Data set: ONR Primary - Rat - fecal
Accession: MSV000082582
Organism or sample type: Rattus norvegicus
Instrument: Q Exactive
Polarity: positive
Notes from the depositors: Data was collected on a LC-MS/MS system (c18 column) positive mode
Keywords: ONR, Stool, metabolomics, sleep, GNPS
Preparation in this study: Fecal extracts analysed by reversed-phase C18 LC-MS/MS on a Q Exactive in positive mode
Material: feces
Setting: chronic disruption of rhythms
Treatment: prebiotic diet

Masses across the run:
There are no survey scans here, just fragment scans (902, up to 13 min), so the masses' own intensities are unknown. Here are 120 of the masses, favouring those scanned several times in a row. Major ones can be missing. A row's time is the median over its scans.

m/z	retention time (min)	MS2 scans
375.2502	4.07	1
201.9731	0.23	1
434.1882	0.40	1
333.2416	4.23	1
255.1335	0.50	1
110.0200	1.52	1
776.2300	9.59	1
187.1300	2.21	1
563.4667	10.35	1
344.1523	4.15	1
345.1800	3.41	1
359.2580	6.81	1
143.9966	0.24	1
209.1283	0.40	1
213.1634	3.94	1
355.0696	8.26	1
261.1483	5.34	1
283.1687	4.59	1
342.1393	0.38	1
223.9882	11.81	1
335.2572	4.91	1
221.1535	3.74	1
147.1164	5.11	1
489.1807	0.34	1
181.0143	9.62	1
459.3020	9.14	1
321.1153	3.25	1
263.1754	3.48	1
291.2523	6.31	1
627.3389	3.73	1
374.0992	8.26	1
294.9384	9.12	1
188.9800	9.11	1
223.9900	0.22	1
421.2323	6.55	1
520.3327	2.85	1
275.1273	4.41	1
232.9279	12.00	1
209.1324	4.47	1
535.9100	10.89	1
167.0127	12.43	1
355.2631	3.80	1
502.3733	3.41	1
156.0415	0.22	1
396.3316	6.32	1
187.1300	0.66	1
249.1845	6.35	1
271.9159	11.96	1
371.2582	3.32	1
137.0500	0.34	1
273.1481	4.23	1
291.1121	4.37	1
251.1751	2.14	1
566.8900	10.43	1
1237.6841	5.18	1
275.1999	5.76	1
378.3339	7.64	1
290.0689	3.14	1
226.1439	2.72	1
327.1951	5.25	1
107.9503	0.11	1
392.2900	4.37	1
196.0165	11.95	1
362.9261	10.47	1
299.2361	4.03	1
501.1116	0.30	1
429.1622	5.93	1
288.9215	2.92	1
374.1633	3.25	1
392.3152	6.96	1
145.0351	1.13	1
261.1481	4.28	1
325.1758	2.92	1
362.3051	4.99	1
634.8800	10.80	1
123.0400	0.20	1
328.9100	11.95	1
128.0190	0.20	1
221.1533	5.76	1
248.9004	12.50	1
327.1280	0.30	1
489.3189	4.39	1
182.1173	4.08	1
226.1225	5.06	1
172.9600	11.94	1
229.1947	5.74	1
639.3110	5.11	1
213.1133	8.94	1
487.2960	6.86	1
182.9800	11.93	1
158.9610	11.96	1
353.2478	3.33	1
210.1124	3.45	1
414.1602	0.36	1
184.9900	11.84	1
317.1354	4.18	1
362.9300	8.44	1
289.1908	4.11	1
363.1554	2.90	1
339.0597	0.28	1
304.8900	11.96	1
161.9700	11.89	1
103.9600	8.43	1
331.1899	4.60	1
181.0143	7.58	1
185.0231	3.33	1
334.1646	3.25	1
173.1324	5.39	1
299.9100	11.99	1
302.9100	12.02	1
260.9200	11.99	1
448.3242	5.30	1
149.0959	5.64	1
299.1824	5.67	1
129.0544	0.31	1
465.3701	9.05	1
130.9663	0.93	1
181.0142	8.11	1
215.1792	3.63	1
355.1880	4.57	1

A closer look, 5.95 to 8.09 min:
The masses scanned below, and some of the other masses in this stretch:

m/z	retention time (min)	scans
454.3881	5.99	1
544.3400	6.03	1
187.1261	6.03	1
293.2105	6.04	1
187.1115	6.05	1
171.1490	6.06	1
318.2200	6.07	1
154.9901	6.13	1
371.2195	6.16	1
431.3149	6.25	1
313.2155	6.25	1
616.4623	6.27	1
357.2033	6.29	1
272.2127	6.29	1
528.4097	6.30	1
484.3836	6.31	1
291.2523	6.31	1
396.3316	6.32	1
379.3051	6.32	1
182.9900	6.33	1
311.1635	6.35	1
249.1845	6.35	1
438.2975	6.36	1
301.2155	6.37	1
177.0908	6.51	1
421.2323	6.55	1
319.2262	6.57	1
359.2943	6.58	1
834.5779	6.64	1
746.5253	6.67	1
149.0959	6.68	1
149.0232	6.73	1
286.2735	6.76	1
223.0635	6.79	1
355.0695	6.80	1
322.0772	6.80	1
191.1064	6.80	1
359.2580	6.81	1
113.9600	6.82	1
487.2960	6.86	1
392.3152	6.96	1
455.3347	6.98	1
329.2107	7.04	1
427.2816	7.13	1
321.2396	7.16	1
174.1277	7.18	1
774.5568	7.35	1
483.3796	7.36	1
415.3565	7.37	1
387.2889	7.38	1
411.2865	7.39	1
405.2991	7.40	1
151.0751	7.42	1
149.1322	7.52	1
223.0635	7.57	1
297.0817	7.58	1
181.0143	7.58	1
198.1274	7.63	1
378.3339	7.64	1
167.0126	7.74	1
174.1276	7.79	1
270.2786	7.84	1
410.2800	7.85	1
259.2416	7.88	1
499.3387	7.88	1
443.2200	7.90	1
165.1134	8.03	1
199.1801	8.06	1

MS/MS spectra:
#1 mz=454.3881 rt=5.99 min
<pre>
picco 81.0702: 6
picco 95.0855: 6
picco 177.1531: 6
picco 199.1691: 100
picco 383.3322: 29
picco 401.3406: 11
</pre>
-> The ion is C27H52NO4+. (p = 1.00). Class: Steroids and steroid derivatives.
Peak formulas, by exact mass: 81.0702 C6H9+; 95.0855 C7H11+; 199.1691 C12H23O2+; 383.3322 C27H43O+; 401.3406 C27H45O2+ (loss of 2 H2O + NH3)

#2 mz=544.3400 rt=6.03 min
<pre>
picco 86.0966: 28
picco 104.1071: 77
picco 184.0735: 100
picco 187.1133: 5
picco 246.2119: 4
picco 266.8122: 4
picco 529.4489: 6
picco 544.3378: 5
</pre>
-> lysophosphatidylcholine; LPC 20:4; C28H50NO7P; [M+H]+. Double-bond position and branching are not determined.
Peak formulas, by exact mass: 86.0966 C5H12N+; 104.1071 C5H14NO+; 184.0735 C5H15NO4P+; 544.3378 C28H51NO7P+ precursor

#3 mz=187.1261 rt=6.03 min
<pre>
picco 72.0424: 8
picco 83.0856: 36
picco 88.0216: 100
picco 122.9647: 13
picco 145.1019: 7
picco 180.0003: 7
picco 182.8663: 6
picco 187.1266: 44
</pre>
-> [M+H]+ of C9H18N2S; a weak lead is 3-cyclohexyl-1,1-dimethylthiourea, CN(C)C(=S)NC1CCCCC1 or something close to it. (p = 0.51).
Chance of each structure for C9H18N2S [M+H]+: 3-cyclohexyl-1,1-dimethylthiourea, CN(C)C(=S)NC1CCCCC1 0.36; none of these 0.64
Peak formulas, by exact mass: 83.0856 C6H11+; 88.0216 C3H6NS+ (loss of C6H13N); 187.1266 C9H19N2S+ precursor

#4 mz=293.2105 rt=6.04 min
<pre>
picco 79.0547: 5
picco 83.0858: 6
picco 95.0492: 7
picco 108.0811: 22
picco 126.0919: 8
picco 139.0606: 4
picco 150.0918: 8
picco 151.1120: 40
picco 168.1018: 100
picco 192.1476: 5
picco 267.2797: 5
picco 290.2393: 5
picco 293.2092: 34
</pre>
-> The ion is C18H29O3+. A better scan would help confirm this. Some main peaks are unassigned, so the spectrum may be mixed.

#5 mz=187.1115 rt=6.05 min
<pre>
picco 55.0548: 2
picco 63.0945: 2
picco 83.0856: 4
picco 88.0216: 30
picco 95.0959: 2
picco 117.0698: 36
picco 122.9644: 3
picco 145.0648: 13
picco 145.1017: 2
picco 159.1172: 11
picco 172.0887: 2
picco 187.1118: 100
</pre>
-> The ion is C13H15O+. (p = 0.99).
Peak formulas, by exact mass: 55.0548 C4H7+; 83.0856 C6H11+; 117.0698 C9H9+ (loss of C4H6O); 145.0648 C10H9O+ (loss of C3H6); 145.1017 C11H13+ (loss of C2H2O); 159.1172 C12H15+ (loss of CO); 187.1118 C13H15O+ precursor

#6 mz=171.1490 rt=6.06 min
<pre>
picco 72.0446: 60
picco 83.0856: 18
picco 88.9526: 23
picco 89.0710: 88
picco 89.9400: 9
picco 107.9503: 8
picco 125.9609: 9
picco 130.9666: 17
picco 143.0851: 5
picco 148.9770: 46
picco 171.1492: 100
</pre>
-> The ion is C9H19N2O+. (p = 0.96).
Chance of each structure for C9H18N2O [M+H]+: 3-Cyclohexyl-1,1-dimethylurea, CN(C)C(=O)NC1CCCCC1 0.37; none of these 0.63
Peak formulas, by exact mass: 72.0446 C3H6NO+ (loss of C6H13N); 83.0856 C6H11+ (loss of C3H8N2O); 89.0710 C3H9N2O+ (loss of C6H10); 171.1492 C9H19N2O+ precursor

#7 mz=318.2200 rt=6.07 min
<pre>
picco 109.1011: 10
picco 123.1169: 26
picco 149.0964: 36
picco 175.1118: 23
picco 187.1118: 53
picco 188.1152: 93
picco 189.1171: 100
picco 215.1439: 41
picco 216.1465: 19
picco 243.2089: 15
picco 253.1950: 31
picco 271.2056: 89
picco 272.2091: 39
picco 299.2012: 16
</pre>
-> By mass alone: 123.1169 C9H15+, 109.1011 C8H13+. Formula: undetermined. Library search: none.

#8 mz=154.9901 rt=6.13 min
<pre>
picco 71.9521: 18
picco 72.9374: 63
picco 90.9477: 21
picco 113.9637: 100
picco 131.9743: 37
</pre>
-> Likely inorganic or metal-containing ion. (p = 0.80)

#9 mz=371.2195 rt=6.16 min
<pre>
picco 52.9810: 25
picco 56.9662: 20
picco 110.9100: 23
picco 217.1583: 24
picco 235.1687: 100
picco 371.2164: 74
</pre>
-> Ion formula probably C21H32NaO4+. (p = 0.88).
Peak formulas, by exact mass: 217.1583 C15H21O+; 235.1687 C15H23O2+; 371.2164 C21H32NaO4+ precursor

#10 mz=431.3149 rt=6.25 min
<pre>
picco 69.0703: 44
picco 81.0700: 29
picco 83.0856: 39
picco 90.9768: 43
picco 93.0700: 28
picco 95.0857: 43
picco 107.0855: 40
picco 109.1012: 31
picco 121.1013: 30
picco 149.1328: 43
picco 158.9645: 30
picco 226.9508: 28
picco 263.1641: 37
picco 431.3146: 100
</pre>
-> The ion is C27H43O4+. (p = 0.95).
Peak formulas, by exact mass: 69.0703 C5H9+; 81.0700 C6H9+; 83.0856 C6H11+; 93.0700 C7H9+; 95.0857 C7H11+; 107.0855 C8H11+; 109.1012 C8H13+; 121.1013 C9H13+; 149.1328 C11H17+; 263.1641 C16H23O3+; 431.3146 C27H43O4+ precursor

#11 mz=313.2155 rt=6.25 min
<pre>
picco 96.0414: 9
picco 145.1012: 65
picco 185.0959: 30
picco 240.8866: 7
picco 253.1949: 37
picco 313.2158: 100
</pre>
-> The ion is C21H29O2+. (p = 0.98).
Peak formulas, by exact mass: 145.1012 C11H13+; 185.0959 C13H13O+; 253.1949 C19H25+ (loss of C2H4O2); 313.2158 C21H29O2+ precursor

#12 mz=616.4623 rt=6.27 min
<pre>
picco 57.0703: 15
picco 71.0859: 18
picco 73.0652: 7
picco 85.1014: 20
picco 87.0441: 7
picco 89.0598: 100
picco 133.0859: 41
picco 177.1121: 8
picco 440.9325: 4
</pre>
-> Level 3: related to the [M+NH4]+ ion of Polidocanol, CCCCCCCCCCCCOCCOCCOCCOCCOCCOCCOCCOCCOCCO, with +O (+15.9949 Da). Likely C30H62O11, observed as [M+NH4]+. Reads as an extra oxygen (hydroxylated or oxidized form). Treat the relationship as a lead only.
Peak formulas, by exact mass: 57.0703 C4H9+; 71.0859 C5H11+; 73.0652 C4H9O+; 85.1014 C6H13+; 87.0441 C4H7O2+; 89.0598 C4H9O2+; 133.0859 C6H13O3+; 177.1121 C8H17O4+

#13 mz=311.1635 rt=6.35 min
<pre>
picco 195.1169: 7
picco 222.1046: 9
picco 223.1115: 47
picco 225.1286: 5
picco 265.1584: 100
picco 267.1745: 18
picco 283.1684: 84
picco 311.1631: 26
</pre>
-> The ion is C20H23O3+. (p = 0.97).
Peak formulas, by exact mass: 195.1169 C15H15+; 223.1115 C16H15O+ (loss of C4H8O2); 265.1584 C19H21O+ (loss of CH2O2); 267.1745 C19H23O+ (loss of CO2); 283.1684 C19H23O2+ (loss of CO); 311.1631 C20H23O3+ precursor

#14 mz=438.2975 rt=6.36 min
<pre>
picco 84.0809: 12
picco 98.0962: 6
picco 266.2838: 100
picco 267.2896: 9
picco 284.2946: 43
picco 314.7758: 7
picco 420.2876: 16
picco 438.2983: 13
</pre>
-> C21H44NO6P, seen as [M+H]+: LPE O-16:1. The chain is known only by its carbons and double bonds. Class: ether lysophosphatidylethanolamine.
Peak formulas, by exact mass: 84.0809 C5H10N+; 98.0962 C6H12N+; 266.2838 C18H36N+; 284.2946 C18H38NO+; 420.2876 C21H43NO5P+ (loss of H2O); 438.2983 C21H45NO6P+ precursor

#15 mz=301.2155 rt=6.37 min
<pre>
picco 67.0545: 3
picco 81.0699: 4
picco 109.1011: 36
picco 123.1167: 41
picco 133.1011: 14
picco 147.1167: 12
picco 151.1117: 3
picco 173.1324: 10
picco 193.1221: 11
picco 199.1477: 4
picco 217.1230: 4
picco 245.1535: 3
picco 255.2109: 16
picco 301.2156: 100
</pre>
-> The ion is C20H29O2+. (p = 1.00). Class: Prenol lipids.
Peak formulas, by exact mass: 67.0545 C5H7+; 81.0699 C6H9+; 109.1011 C8H13+; 123.1167 C9H15+; 133.1011 C10H13+; 147.1167 C11H15+; 151.1117 C10H15O+; 173.1324 C13H17+; 193.1221 C12H17O2+; 199.1477 C15H19+; 217.1230 C14H17O2+ (loss of C6H12); 245.1535 C16H21O2+ (loss of C4H8); 255.2109 C19H27+ (loss of CH2O2); 301.2156 C20H29O2+ precursor

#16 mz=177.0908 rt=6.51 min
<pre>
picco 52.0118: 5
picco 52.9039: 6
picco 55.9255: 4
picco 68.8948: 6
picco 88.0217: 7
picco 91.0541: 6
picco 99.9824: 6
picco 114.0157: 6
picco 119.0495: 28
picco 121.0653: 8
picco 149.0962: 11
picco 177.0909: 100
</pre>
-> Likely formula C11H12O2 ([M+H]+, ion C11H13O2+). (p = 0.96).
Chance of each structure for C11H12O2 [M+H]+: 3-(4-methoxyphenyl)-2-methylprop-2-enal, COc1ccc(C=C(C)C=O)cc1 0.36; 3,3-dimethyl-1H-2-benzofuran-5-carbaldehyde, CC1(C)OCc2ccc(C=O)cc21 0.07; C=C1COC(c2cccc(C)c2)O1 (in silico) 0.03; none of these 0.54
Peak formulas, by exact mass: 91.0541 C7H7+ (loss of C4H6O2); 119.0495 C8H7O+ (loss of C3H6O); 121.0653 C8H9O+ (loss of C3H4O); 149.0962 C10H13O+ (loss of CO); 177.0909 C11H13O2+ precursor

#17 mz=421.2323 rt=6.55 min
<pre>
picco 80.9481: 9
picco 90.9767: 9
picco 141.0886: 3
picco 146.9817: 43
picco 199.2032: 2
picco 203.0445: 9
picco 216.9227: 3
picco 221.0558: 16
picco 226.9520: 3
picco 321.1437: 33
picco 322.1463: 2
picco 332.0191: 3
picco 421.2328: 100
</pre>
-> Likely formula C18H39O7P ([M+Na]+, ion C18H39NaO7P+). (p = 0.98). Class: Organic phosphoric acids and derivatives.
Chance of each structure for C18H39O7P [M+Na]+: Tri(butoxyethyl)phosphate, CCCCOCCOP(=O)(OCCOCCCC)OCCOCCCC 0.17; none of these 0.83
Peak formulas, by exact mass: 141.0886 C6H14NaO2+; 146.9817 C2H5NaO4P+; 203.0445 C6H13NaO4P+; 221.0558 C6H15NaO5P+; 321.1437 C12H27NaO6P+; 421.2328 C18H39NaO7P+ precursor

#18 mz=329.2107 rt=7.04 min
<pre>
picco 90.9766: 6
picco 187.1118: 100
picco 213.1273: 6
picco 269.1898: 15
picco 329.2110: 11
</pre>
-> Likely formula C21H28O3 ([M+H]+, ion C21H29O3+). (p = 0.98). Class: Prenol lipids.
Chance of each structure for C21H28O3 [M+H]+: methyl 7-oxodehydroabietate, COC(=O)C1(C)CCCC2(C)c3ccc(C(C)C)cc3C(=O)CC12 0.49; COC(=O)C1(C)CCCC2(C)c3cc(O)c(C(C)C)cc3C=CC12 0.14; C=C(C)c1cc(O)cc2c1CCC1C(C)(C(=O)OC)CCCC21C 0.06; none of these 0.31
Peak formulas, by exact mass: 187.1118 C13H15O+; 213.1273 C15H17O+; 269.1898 C19H25O+ (loss of C2H4O2); 329.2110 C21H29O3+ precursor

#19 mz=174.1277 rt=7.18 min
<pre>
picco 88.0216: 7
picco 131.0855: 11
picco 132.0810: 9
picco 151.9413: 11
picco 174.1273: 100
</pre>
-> Likely formula C12H15N ([M+H]+, ion C12H16N+). (p = 0.94).
Chance of each structure: MPTP, CN1CC=C(c2ccccc2)CC1 as [M+H]+ 0.41; N-(1,2,3,4-tetrahydronaphthalen-1-yl)ethanimine, CC=NC1CCCc2ccccc21 as [M+H]+ 0.26; 2,5-dimethyl-3-phenylpyrrolidin-3-ol, CC1CC(O)(c2ccccc2)C(C)N1 as [M+H-H2O]+ 0.06; none of these 0.27
Peak formulas, by exact mass: 131.0855 C10H11+ (loss of C2H5N); 132.0810 C9H10N+ (loss of C3H6); 174.1273 C12H16N+ precursor

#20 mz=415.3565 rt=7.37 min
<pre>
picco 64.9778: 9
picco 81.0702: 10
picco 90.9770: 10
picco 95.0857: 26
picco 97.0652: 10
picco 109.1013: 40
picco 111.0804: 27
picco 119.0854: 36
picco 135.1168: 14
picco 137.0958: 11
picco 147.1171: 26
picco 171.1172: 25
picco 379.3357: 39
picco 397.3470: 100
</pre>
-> Likely formula C28H46O2 ([M+H]+, ion C28H47O2+). (p = 0.85).
Peak formulas, by exact mass: 81.0702 C6H9+; 95.0857 C7H11+; 97.0652 C6H9O+; 109.1013 C8H13+; 111.0804 C7H11O+; 119.0854 C9H11+; 135.1168 C10H15+; 137.0958 C9H13O+; 147.1171 C11H15+; 171.1172 C13H15+; 379.3357 C28H43+ (loss of 2 H2O); 397.3470 C28H45O+ (loss of H2O)

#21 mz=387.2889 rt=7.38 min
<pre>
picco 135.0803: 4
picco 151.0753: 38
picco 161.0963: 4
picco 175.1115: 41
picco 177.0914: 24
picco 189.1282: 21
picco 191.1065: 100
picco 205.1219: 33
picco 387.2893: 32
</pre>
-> Ion formula probably C25H39O3+. (p = 0.89).
Peak formulas, by exact mass: 135.0803 C9H11O+; 151.0753 C9H11O2+; 161.0963 C11H13O+; 175.1115 C12H15O+; 177.0914 C11H13O2+; 189.1282 C13H17O+; 191.1065 C12H15O2+; 205.1219 C13H17O2+; 387.2893 C25H39O3+ precursor

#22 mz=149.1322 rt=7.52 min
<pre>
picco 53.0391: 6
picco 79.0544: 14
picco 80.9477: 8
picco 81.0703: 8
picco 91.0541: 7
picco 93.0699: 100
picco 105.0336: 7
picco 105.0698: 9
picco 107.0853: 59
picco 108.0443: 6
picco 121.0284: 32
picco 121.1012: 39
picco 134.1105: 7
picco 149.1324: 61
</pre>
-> The ion is C11H17+. (p = 1.00).
Peak formulas, by exact mass: 53.0391 C4H5+ (loss of C7H12); 79.0544 C6H7+ (loss of C5H10); 81.0703 C6H9+ (loss of C5H8); 91.0541 C7H7+ (loss of C4H10); 93.0699 C7H9+ (loss of C4H8); 105.0698 C8H9+ (loss of C3H8); 107.0853 C8H11+ (loss of C3H6); 121.1012 C9H13+ (loss of C2H4); 149.1324 C11H17+ precursor

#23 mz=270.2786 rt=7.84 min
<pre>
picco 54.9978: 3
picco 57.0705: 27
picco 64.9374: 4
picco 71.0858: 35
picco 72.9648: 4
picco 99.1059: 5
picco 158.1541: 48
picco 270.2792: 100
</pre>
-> Likely formula C17H35NO ([M+H]+, ion C17H36NO+). (p = 0.97).
Chance of each structure for C17H35NO [M+H]+: N,N-bis(2-ethylhexyl)formamide, CCCCC(CC)CN(C=O)CC(CC)CCCC 0.28; N,N-dioctylformamide, CCCCCCCCN(C=O)CCCCCCCC 0.06; N-octylnonanamide, CCCCCCCCNC(=O)CCCCCCCC 0.04; none of these 0.62
Peak formulas, by exact mass: 57.0705 C4H9+; 71.0858 C5H11+; 158.1541 C9H20NO+; 270.2792 C17H36NO+ precursor

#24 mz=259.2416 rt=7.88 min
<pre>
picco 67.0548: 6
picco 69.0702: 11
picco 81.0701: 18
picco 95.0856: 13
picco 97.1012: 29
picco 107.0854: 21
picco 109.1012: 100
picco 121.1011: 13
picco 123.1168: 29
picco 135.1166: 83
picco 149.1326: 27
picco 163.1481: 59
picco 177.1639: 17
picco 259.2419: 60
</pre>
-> The ion is C19H31+. (p = 1.00).
Peak formulas, by exact mass: 67.0548 C5H7+; 69.0702 C5H9+; 81.0701 C6H9+; 95.0856 C7H11+; 97.1012 C7H13+; 107.0854 C8H11+; 109.1012 C8H13+; 121.1011 C9H13+; 123.1168 C9H15+; 135.1166 C10H15+; 149.1326 C11H17+; 163.1481 C12H19+ (loss of C7H12); 177.1639 C13H21+ (loss of C6H10); 259.2419 C19H31+ precursor

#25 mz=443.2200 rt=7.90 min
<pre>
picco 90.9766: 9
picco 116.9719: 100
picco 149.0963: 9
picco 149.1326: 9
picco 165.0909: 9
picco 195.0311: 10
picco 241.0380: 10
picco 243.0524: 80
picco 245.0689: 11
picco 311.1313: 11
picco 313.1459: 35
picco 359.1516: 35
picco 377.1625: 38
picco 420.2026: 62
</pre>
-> By mass alone: 149.1326 C11H17+, 149.0963 C10H13O+. Formula: undetermined. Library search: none.

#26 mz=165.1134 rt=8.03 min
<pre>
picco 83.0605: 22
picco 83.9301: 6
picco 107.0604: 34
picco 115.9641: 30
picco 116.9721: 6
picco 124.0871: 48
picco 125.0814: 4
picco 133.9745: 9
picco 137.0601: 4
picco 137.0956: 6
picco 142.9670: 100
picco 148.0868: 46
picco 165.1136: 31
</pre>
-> Ion formula probably C8H13N4+. (p = 0.80).
Peak formulas, by exact mass: 83.0605 C4H7N2+ (loss of C4H6N2); 107.0604 C6H7N2+ (loss of C2H6N2); 124.0871 C6H10N3+ (loss of C2H3N); 125.0814 C5H9N4+ (loss of C3H4); 148.0868 C8H10N3+ (loss of NH3); 165.1136 C8H13N4+ precursor

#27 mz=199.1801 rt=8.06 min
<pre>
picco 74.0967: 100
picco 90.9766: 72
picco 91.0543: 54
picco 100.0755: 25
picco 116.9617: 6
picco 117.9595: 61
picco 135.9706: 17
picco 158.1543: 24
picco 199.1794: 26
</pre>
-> Ion formula probably C11H23N2O+. (p = 0.61).
Chance of each structure for C11H22N2O [M+H]+: 3-cyclohexyl-1,1-diethylurea, CCN(CC)C(=O)NC1CCCCC1 0.49; none of these 0.51
Peak formulas, by exact mass: 74.0967 C4H12N+; 91.0543 C7H7+; 100.0755 C5H10NO+ (loss of C6H13N); 158.1543 C9H20NO+ (loss of C2H3N); 199.1794 C11H23N2O+ precursor

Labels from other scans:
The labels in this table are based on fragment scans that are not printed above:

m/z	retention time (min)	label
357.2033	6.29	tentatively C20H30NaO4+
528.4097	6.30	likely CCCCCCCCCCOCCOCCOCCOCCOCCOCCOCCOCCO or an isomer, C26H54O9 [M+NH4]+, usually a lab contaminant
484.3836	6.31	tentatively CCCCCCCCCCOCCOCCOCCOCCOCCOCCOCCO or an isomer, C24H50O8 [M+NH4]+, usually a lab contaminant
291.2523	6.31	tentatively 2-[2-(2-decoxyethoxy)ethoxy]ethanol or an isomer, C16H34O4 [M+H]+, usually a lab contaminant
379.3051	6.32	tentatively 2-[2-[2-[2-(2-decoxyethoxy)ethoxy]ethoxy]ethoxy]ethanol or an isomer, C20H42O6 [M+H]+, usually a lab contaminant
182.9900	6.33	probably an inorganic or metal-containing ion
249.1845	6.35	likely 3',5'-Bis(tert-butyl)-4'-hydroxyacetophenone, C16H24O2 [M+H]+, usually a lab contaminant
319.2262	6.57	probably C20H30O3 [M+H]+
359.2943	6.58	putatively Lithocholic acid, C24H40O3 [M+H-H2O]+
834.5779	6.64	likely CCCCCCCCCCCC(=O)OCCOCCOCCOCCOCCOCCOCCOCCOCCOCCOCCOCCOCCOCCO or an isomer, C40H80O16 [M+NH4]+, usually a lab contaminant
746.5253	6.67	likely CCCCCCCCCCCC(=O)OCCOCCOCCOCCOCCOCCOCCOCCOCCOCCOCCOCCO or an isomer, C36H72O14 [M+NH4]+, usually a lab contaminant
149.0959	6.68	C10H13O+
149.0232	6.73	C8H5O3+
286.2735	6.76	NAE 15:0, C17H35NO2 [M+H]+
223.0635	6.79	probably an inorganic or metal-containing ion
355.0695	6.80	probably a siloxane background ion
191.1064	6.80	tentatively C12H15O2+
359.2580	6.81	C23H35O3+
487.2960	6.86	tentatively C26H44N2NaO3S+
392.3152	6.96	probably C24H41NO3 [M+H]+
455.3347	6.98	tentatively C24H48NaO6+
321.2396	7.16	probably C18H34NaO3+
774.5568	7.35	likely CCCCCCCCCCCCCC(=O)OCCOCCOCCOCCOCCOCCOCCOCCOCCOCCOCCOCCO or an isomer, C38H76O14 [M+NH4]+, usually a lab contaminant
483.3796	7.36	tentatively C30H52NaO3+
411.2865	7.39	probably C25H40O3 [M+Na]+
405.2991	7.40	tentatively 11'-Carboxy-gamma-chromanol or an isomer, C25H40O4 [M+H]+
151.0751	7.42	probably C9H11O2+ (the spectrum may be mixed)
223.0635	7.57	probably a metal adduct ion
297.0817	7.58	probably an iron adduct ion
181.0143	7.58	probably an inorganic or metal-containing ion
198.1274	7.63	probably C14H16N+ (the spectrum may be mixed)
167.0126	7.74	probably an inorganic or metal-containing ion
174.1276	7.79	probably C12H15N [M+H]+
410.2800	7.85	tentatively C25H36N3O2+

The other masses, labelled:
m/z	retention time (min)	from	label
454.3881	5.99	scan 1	C27H52NO4+
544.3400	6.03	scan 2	LPC 20:4, C28H50NO7P [M+H]+
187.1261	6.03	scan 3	tentatively 3-cyclohexyl-1,1-dimethylthiourea or an isomer, C9H18N2S [M+H]+
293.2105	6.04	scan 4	probably C18H29O3+ (the spectrum may be mixed)
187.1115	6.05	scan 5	C13H15O+
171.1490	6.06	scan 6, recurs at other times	C9H19N2O+ (perhaps background, or a peak's tail)
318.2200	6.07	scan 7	unlabelled
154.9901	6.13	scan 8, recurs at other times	probably an inorganic or metal-containing ion (perhaps background, or a peak's tail)
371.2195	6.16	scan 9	tentatively C21H32NaO4+
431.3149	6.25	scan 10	C27H43O4+
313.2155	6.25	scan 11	C21H29O2+
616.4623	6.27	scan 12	probably C30H62O11 [M+NH4]+
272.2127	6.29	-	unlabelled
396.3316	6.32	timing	probably [M+NH4]+ of the molecule that gives 379.3051 (C20H42O6), usually a lab contaminant
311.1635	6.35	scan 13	C20H23O3+
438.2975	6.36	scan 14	putatively LPE O-16:1, C21H44NO6P [M+H]+
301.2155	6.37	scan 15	C20H29O2+
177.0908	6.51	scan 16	probably C11H12O2 [M+H]+
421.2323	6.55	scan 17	probably C18H39O7P [M+Na]+
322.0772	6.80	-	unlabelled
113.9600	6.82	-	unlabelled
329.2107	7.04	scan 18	probably C21H28O3 [M+H]+
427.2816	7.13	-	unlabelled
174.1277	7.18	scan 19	probably C12H15N [M+H]+
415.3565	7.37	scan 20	probably C28H46O2 [M+H]+
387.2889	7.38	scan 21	tentatively C25H39O3+
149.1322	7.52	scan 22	C11H17+
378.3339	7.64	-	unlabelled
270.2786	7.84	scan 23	probably C17H35NO [M+H]+
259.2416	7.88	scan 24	C19H31+
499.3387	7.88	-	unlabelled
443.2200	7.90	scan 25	unlabelled
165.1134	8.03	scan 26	tentatively C8H13N4+
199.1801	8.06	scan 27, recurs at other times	tentatively C11H23N2O+ (perhaps background, or a peak's tail)

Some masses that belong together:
- At 6.32 min, 2 masses probably come from one molecule, tentatively 2-[2-[2-[2-(2-decoxyethoxy)ethoxy]ethoxy]ethoxy]ethanol or an isomer (C20H42O6), usually a lab contaminant: 379.3051 [M+H]+ and 396.3316 [M+NH4]+.